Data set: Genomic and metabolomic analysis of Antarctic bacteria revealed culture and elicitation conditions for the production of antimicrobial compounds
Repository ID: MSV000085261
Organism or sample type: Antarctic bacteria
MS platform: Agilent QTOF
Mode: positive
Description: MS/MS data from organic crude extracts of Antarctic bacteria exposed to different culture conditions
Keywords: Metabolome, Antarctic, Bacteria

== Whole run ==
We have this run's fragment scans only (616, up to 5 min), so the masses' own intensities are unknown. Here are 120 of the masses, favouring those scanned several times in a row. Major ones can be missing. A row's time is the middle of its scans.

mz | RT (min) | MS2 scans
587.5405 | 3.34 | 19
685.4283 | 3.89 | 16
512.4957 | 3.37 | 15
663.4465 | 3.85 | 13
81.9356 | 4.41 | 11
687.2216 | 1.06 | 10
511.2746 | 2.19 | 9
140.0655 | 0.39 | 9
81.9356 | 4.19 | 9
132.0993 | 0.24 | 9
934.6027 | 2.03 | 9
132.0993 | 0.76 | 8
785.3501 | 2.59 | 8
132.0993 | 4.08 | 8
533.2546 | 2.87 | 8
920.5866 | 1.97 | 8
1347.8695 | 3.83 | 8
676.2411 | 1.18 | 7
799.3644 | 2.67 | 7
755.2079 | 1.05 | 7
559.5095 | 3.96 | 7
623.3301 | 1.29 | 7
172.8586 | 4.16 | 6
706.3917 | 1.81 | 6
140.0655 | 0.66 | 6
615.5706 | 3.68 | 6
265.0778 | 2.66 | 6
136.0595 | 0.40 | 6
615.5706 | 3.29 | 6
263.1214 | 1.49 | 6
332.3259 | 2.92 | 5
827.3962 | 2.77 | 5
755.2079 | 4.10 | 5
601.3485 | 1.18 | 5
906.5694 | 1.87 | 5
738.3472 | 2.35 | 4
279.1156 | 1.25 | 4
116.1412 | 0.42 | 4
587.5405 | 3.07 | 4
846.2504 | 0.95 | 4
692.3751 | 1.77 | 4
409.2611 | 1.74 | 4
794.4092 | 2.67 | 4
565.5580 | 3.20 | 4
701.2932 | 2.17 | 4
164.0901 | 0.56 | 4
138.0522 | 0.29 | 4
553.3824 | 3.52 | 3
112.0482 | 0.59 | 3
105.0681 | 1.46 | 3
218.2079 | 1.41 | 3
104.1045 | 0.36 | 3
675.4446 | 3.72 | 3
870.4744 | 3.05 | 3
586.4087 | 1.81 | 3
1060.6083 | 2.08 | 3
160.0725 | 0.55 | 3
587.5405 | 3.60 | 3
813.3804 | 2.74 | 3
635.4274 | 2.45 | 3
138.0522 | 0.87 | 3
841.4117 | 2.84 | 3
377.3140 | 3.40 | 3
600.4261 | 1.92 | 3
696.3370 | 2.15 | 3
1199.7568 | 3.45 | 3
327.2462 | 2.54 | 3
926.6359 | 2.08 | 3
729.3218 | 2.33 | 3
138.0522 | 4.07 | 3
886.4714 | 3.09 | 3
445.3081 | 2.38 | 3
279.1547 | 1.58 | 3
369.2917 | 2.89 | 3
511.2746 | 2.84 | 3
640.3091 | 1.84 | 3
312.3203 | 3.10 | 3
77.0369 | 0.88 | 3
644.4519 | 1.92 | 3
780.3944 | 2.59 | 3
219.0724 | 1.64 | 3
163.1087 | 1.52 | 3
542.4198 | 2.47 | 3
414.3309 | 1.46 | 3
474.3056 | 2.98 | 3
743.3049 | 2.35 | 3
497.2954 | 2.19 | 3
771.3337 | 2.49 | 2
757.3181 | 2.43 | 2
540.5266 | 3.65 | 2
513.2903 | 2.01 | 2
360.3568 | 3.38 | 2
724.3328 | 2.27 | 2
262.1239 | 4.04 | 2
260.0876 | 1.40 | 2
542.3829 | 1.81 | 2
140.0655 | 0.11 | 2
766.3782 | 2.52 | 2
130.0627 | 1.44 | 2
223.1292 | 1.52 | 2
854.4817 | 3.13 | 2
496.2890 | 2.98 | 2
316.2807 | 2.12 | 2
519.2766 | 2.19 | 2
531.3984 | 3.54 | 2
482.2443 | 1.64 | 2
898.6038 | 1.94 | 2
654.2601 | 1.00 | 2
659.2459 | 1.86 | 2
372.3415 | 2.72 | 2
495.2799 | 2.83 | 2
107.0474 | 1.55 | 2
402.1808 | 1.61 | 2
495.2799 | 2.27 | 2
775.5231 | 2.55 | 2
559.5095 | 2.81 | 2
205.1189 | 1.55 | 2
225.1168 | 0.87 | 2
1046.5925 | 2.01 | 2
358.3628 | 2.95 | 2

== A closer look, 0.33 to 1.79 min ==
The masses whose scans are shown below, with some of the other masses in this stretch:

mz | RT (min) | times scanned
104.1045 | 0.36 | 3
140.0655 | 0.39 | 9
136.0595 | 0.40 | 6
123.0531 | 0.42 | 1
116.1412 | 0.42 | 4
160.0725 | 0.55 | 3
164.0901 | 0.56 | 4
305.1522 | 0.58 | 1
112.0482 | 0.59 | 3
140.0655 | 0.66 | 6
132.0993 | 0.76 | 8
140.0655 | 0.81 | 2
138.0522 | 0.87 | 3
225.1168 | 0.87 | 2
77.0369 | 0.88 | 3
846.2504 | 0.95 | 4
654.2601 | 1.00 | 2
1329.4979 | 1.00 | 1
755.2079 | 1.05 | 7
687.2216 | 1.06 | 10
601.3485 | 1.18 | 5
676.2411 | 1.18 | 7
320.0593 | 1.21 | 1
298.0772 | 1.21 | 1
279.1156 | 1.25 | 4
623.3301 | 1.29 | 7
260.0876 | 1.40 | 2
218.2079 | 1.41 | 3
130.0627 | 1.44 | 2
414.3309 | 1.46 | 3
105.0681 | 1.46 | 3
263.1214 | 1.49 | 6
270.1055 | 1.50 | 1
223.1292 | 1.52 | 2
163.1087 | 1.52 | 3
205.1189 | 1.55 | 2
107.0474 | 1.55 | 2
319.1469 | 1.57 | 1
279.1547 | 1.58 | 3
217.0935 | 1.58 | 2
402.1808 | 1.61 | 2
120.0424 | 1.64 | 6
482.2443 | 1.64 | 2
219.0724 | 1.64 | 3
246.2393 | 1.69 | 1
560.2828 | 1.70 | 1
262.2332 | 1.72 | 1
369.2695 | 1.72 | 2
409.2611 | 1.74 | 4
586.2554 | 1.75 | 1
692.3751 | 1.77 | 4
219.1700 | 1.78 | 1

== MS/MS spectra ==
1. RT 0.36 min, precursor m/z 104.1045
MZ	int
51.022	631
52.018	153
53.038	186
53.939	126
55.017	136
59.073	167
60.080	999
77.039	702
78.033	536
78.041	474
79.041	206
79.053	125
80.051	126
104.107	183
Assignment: Fragments with one fitting formula: 60.080 C3H10N+.

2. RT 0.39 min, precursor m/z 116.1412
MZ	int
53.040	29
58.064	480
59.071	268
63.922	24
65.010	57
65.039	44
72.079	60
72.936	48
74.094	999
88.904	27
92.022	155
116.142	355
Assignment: Losses from the precursor: C3H6 to 74.094. Fragments with one fitting formula: 72.079 C4H10N+, 58.064 C3H8N+.

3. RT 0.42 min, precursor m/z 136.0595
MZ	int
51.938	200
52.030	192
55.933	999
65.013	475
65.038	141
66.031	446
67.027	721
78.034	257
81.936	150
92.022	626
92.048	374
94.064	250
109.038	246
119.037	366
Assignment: Best ion formula, uncertain: C4H10NO4+. A better scan would help confirm this. Some main peaks are unassigned, so the spectrum may be mixed.

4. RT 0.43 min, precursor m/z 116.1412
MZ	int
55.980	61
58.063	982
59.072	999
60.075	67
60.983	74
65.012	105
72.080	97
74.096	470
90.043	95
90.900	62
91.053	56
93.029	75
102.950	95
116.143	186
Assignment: Fragments with one fitting formula: 74.096 C4H12N+, 72.080 C4H10N+, 58.063 C3H8N+.

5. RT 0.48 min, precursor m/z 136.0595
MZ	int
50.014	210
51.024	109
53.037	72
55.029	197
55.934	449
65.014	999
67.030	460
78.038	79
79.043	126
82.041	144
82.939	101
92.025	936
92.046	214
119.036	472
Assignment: Best ion formula, uncertain: C4H10NO4+. A better scan would help confirm this. Some main peaks are unassigned, so the spectrum may be mixed.

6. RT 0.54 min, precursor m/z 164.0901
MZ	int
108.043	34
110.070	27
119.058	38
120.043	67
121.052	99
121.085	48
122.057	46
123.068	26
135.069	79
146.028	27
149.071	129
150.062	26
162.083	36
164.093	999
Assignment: Best ion formula, uncertain: C6H14NO4+. Possibly formed in the source.

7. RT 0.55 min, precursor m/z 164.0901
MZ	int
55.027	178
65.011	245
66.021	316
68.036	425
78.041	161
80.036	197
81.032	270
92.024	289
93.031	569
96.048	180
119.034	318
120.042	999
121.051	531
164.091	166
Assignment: Best ion formula, uncertain: C6H14NO4+. Possibly formed in the source.

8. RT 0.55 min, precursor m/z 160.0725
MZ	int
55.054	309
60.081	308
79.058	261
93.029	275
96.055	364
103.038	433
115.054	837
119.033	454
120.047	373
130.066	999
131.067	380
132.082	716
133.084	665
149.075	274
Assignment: Fragments with one fitting formula: 103.038 C4H7O3+, 60.081 C3H10N+, 55.054 C4H7+.

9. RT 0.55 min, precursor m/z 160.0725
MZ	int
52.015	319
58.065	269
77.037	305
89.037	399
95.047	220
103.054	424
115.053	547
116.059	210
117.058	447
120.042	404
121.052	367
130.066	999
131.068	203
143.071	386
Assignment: Best ion formula, uncertain: C8H11NNaO+. A better scan would help confirm this. (p = 0.64).
Peaks:
  52.015 CH3NNa+
  58.065 C3H8N+
  103.054 C8H7+
  120.042 C5H7NNaO+ (loss of C3H4)

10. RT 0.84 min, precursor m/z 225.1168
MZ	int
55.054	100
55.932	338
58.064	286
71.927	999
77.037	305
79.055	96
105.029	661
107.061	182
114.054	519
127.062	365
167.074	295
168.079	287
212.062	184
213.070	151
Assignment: Fragments with one fitting formula: 79.055 C6H7+, 58.064 C3H8N+, 55.054 C4H7+.

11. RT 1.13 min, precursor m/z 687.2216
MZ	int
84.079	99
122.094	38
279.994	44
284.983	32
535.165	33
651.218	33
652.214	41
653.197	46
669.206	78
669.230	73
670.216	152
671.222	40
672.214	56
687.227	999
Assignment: Fragments with one fitting formula: 84.079 C5H10N+. Possible markers: 84.079 (lysine or pipecolate immonium). Candidate ion formulas, none certain: C29H39N2O17+, score 0.17.

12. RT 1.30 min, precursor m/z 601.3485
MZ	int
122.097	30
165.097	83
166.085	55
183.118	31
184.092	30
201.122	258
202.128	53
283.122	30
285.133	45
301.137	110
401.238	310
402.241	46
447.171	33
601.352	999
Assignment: [M+H]+ of C27H48N6O9, probably deferrioxamine E, O=C1CCC(O)=NCCCCCN(O)C(=O)CCC(O)=NCCCCCN(O)C(=O)CCC(O)=NCCCCCN1O. (p = 0.74). Class: Macrolactams.
Possible structures for C27H48N6O9 [M+H]+ (probability):
  74% deferrioxamine E, O=C1CCC(O)=NCCCCCN(O)C(=O)CCC(O)=NCCCCCN(O)C(=O)CCC(O)=NCCCCCN1O
  26% something else
Peaks:
  122.097 C8H12N+
  165.097 C4H13N4O3+
  166.085 C9H12NO2+
  184.092 C4H14N3O5+
  201.122 C9H17N2O3+
  601.352 precursor

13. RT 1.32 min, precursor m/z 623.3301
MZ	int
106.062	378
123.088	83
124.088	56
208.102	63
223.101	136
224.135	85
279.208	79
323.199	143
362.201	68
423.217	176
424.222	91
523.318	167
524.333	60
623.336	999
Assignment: [M+Na]+ of C27H48N6O9; best candidate, uncertain: deferrioxamine E, O=C1CCC(O)=NCCCCCN(O)C(=O)CCC(O)=NCCCCCN(O)C(=O)CCC(O)=NCCCCCN1O. (p = 0.58). Class: Macrolactams.
Possible structures for C27H48N6O9 [M+Na]+ (probability):
  58% deferrioxamine E, O=C1CCC(O)=NCCCCCN(O)C(=O)CCC(O)=NCCCCCN(O)C(=O)CCC(O)=NCCCCCN1O
  42% something else
Peaks:
  208.102 C5H14N5O4+
  223.101 C6H15N4O5+
  524.333 C25H47N3NaO7+ (loss of C2HN3O2)
  623.336 precursor

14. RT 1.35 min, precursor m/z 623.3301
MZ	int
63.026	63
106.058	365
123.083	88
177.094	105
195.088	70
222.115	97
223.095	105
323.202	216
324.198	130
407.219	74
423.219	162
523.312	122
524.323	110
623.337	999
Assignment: The ion is C27H48N6NaO9+. A better scan would help confirm this. (p = 0.95).
Peaks:
  524.323 C22H46N5O9+ (loss of C5H2NNa)
  623.337 precursor

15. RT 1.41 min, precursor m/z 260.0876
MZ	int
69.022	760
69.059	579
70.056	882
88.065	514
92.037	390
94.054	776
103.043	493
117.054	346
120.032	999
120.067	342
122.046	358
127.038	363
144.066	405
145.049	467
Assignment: Fragments with one fitting formula: 117.054 C5H9O3+.

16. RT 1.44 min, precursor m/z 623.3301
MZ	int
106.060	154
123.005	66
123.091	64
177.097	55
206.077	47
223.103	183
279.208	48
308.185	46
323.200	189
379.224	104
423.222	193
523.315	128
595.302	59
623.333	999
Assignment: [M+Na]+ of C27H48N6O9; best candidate, uncertain: deferrioxamine E, O=C1CCC(O)=NCCCCCN(O)C(=O)CCC(O)=NCCCCCN(O)C(=O)CCC(O)=NCCCCCN1O. (p = 0.58). Class: Macrolactams.
Possible structures for C27H48N6O9 [M+Na]+ (probability):
  58% deferrioxamine E, O=C1CCC(O)=NCCCCCN(O)C(=O)CCC(O)=NCCCCCN(O)C(=O)CCC(O)=NCCCCCN1O
  42% something else
Peaks:
  123.005 C4H4NaO3+
  123.091 C7H11N2+
  177.097 C5H13N4O3+
  595.302 C25H44N6NaO9+ (loss of C2H4)
  623.333 precursor

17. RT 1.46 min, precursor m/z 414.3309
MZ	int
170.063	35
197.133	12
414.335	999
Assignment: Best ion formula, uncertain: C27H44NO2+. A better scan would help confirm this.

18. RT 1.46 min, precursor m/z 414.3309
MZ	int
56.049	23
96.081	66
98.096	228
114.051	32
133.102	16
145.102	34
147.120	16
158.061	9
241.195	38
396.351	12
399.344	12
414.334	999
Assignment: Best ion formula, uncertain: C27H44NO2+. A better scan would help confirm this. (p = 0.71).
Possible structures for C27H43NO2 [M+H]+ (probability):
  13% Veralkamine, CC1CCC(C(C)C2(C)C3=CCC4C(CC=C5CC(O)CCC54C)C3CC2O)NC1
  3% Petiline, CC1CCC(C(C)C2CCC3C4CC(=O)C5CC(O)CCC5(C)C4CCC23C)=NC1
  84% something else
Peaks:
  56.049 C3H6N+
  96.081 C6H10N+
  98.096 C6H12N+
  133.102 C10H13+
  145.102 C11H13+
  241.195 C18H25+
  414.334 precursor

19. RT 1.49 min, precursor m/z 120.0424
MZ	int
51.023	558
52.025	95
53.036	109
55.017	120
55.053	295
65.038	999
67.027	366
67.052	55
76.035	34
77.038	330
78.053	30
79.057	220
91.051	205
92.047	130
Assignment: Losses from the precursor: CO to 92.047, HNCO to 77.038. Fragments with one fitting formula: 55.053 C4H7+, 55.017 C3H3O+.

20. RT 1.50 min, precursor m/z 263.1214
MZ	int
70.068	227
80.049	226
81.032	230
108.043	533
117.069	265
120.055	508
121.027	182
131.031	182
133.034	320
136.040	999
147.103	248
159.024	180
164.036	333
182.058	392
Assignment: Not annotated.

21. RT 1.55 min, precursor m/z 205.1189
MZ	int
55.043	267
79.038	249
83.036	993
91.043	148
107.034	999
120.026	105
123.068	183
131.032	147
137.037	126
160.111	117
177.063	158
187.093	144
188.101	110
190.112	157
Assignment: Fragments with one fitting formula: 79.038 C2H7O3+. Candidate ion formulas, none certain: C8H17N2O4+, score 0.25.

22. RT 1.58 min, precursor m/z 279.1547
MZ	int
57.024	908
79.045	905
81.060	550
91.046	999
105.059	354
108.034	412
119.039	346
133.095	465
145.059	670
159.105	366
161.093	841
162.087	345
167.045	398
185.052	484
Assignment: Fragments with one fitting formula: 145.059 C5H9N2O3+.

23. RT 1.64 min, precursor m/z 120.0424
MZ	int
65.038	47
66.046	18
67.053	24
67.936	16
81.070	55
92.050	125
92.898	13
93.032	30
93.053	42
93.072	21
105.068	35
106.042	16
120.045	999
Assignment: Losses from the precursor: HCN to 93.032.

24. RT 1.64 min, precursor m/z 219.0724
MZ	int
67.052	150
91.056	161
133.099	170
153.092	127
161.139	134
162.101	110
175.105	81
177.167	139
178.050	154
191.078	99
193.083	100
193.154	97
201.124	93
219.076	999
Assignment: Losses from the precursor: CO to 191.078.

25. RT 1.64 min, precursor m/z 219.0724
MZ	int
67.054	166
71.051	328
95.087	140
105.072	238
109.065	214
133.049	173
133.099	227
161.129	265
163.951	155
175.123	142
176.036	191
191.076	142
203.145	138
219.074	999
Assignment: Unknown.

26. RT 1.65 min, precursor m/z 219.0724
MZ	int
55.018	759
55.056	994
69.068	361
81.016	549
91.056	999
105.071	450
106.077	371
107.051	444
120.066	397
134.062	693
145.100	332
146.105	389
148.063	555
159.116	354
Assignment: Fragments with one fitting formula: 55.018 C3H3O+.

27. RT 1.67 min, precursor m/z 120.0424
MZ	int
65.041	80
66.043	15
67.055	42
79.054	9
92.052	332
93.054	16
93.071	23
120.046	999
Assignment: Fragments with one fitting formula: 67.055 C5H7+.

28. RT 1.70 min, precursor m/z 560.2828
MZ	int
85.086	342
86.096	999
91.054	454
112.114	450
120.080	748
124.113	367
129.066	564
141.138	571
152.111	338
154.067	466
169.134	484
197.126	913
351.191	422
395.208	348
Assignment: Fragments with one fitting formula: 141.138 C8H17N2+, 124.113 C8H14N+, 86.096 C5H12N+. Possible markers: 86.096 (leucine or isoleucine immonium).

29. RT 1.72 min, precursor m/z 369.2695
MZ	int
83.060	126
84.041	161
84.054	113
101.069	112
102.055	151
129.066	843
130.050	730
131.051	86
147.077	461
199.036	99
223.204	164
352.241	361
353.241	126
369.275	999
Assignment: Ion C20H37N2O4+, likely [M+H]+ of C20H36N2O4; structure open. (p = 0.89). Class: Carboxylic acids and derivatives. A better scan would help confirm this.
Peaks:
  83.060 C4H7N2+
  101.069 C4H9N2O+
  102.055 C4H8NO2+
  129.066 C5H9N2O2+
  130.050 C5H8NO3+
  147.077 C5H11N2O3+
  223.204 C15H27O+
  353.241 C19H33N2O4+ (loss of CH4)
  369.275 precursor

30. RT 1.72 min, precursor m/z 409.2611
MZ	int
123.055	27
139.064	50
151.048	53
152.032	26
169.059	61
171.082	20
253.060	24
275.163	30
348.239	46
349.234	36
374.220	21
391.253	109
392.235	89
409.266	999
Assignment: Losses from the precursor: NH3 to 392.235, H2O to 391.253.

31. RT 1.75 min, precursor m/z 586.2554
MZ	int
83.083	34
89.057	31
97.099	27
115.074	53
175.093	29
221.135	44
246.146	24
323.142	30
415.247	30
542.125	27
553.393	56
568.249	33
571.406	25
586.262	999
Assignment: Losses from the precursor: H2O to 568.249.

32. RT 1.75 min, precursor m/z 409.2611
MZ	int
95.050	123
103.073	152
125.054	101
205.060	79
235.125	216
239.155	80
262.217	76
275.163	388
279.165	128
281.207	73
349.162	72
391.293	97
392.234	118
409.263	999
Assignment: Losses from the precursor: NH3 to 392.234. Fragments with one fitting formula: 95.050 C6H7O+.

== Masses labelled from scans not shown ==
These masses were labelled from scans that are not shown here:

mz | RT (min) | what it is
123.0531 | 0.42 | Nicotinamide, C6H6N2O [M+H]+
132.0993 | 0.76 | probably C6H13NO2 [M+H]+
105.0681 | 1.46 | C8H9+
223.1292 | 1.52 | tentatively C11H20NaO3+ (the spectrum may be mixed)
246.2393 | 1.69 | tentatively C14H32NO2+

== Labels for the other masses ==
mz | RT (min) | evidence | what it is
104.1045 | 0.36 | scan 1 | unknown
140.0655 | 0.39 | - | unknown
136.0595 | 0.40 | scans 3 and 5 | tentatively C4H10NO4+ (the spectrum may be mixed)
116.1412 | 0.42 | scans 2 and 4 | unknown
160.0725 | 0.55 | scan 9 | tentatively C8H11NNaO+
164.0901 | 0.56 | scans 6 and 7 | tentatively C6H14NO4+
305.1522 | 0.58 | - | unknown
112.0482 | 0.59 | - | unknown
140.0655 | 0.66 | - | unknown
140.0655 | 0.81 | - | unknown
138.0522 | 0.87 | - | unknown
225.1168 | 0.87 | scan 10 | unknown
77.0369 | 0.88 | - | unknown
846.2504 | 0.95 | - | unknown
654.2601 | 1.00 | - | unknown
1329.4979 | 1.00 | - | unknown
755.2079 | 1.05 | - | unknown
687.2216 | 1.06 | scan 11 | unknown
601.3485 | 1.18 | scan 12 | likely deferrioxamine E, C27H48N6O9 [M+H]+
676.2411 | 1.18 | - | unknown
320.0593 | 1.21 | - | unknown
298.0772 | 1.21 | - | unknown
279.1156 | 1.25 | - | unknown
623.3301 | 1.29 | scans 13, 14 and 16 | tentatively deferrioxamine E, C27H48N6O9 [M+Na]+
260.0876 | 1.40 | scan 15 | unknown
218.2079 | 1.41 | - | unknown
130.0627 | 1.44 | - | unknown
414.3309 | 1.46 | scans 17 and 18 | tentatively C27H44NO2+
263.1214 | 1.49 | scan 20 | unknown
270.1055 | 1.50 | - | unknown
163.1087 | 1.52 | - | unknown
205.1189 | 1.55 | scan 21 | unknown
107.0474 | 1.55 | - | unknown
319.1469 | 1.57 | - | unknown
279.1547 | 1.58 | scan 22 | unknown
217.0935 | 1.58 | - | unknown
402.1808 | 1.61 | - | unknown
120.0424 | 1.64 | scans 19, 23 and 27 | unknown
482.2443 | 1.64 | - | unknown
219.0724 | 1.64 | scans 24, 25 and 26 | unknown
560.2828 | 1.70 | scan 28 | unknown
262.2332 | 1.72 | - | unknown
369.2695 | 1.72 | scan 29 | probably C20H36N2O4 [M+H]+
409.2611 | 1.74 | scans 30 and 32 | unknown
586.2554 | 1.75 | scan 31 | unknown
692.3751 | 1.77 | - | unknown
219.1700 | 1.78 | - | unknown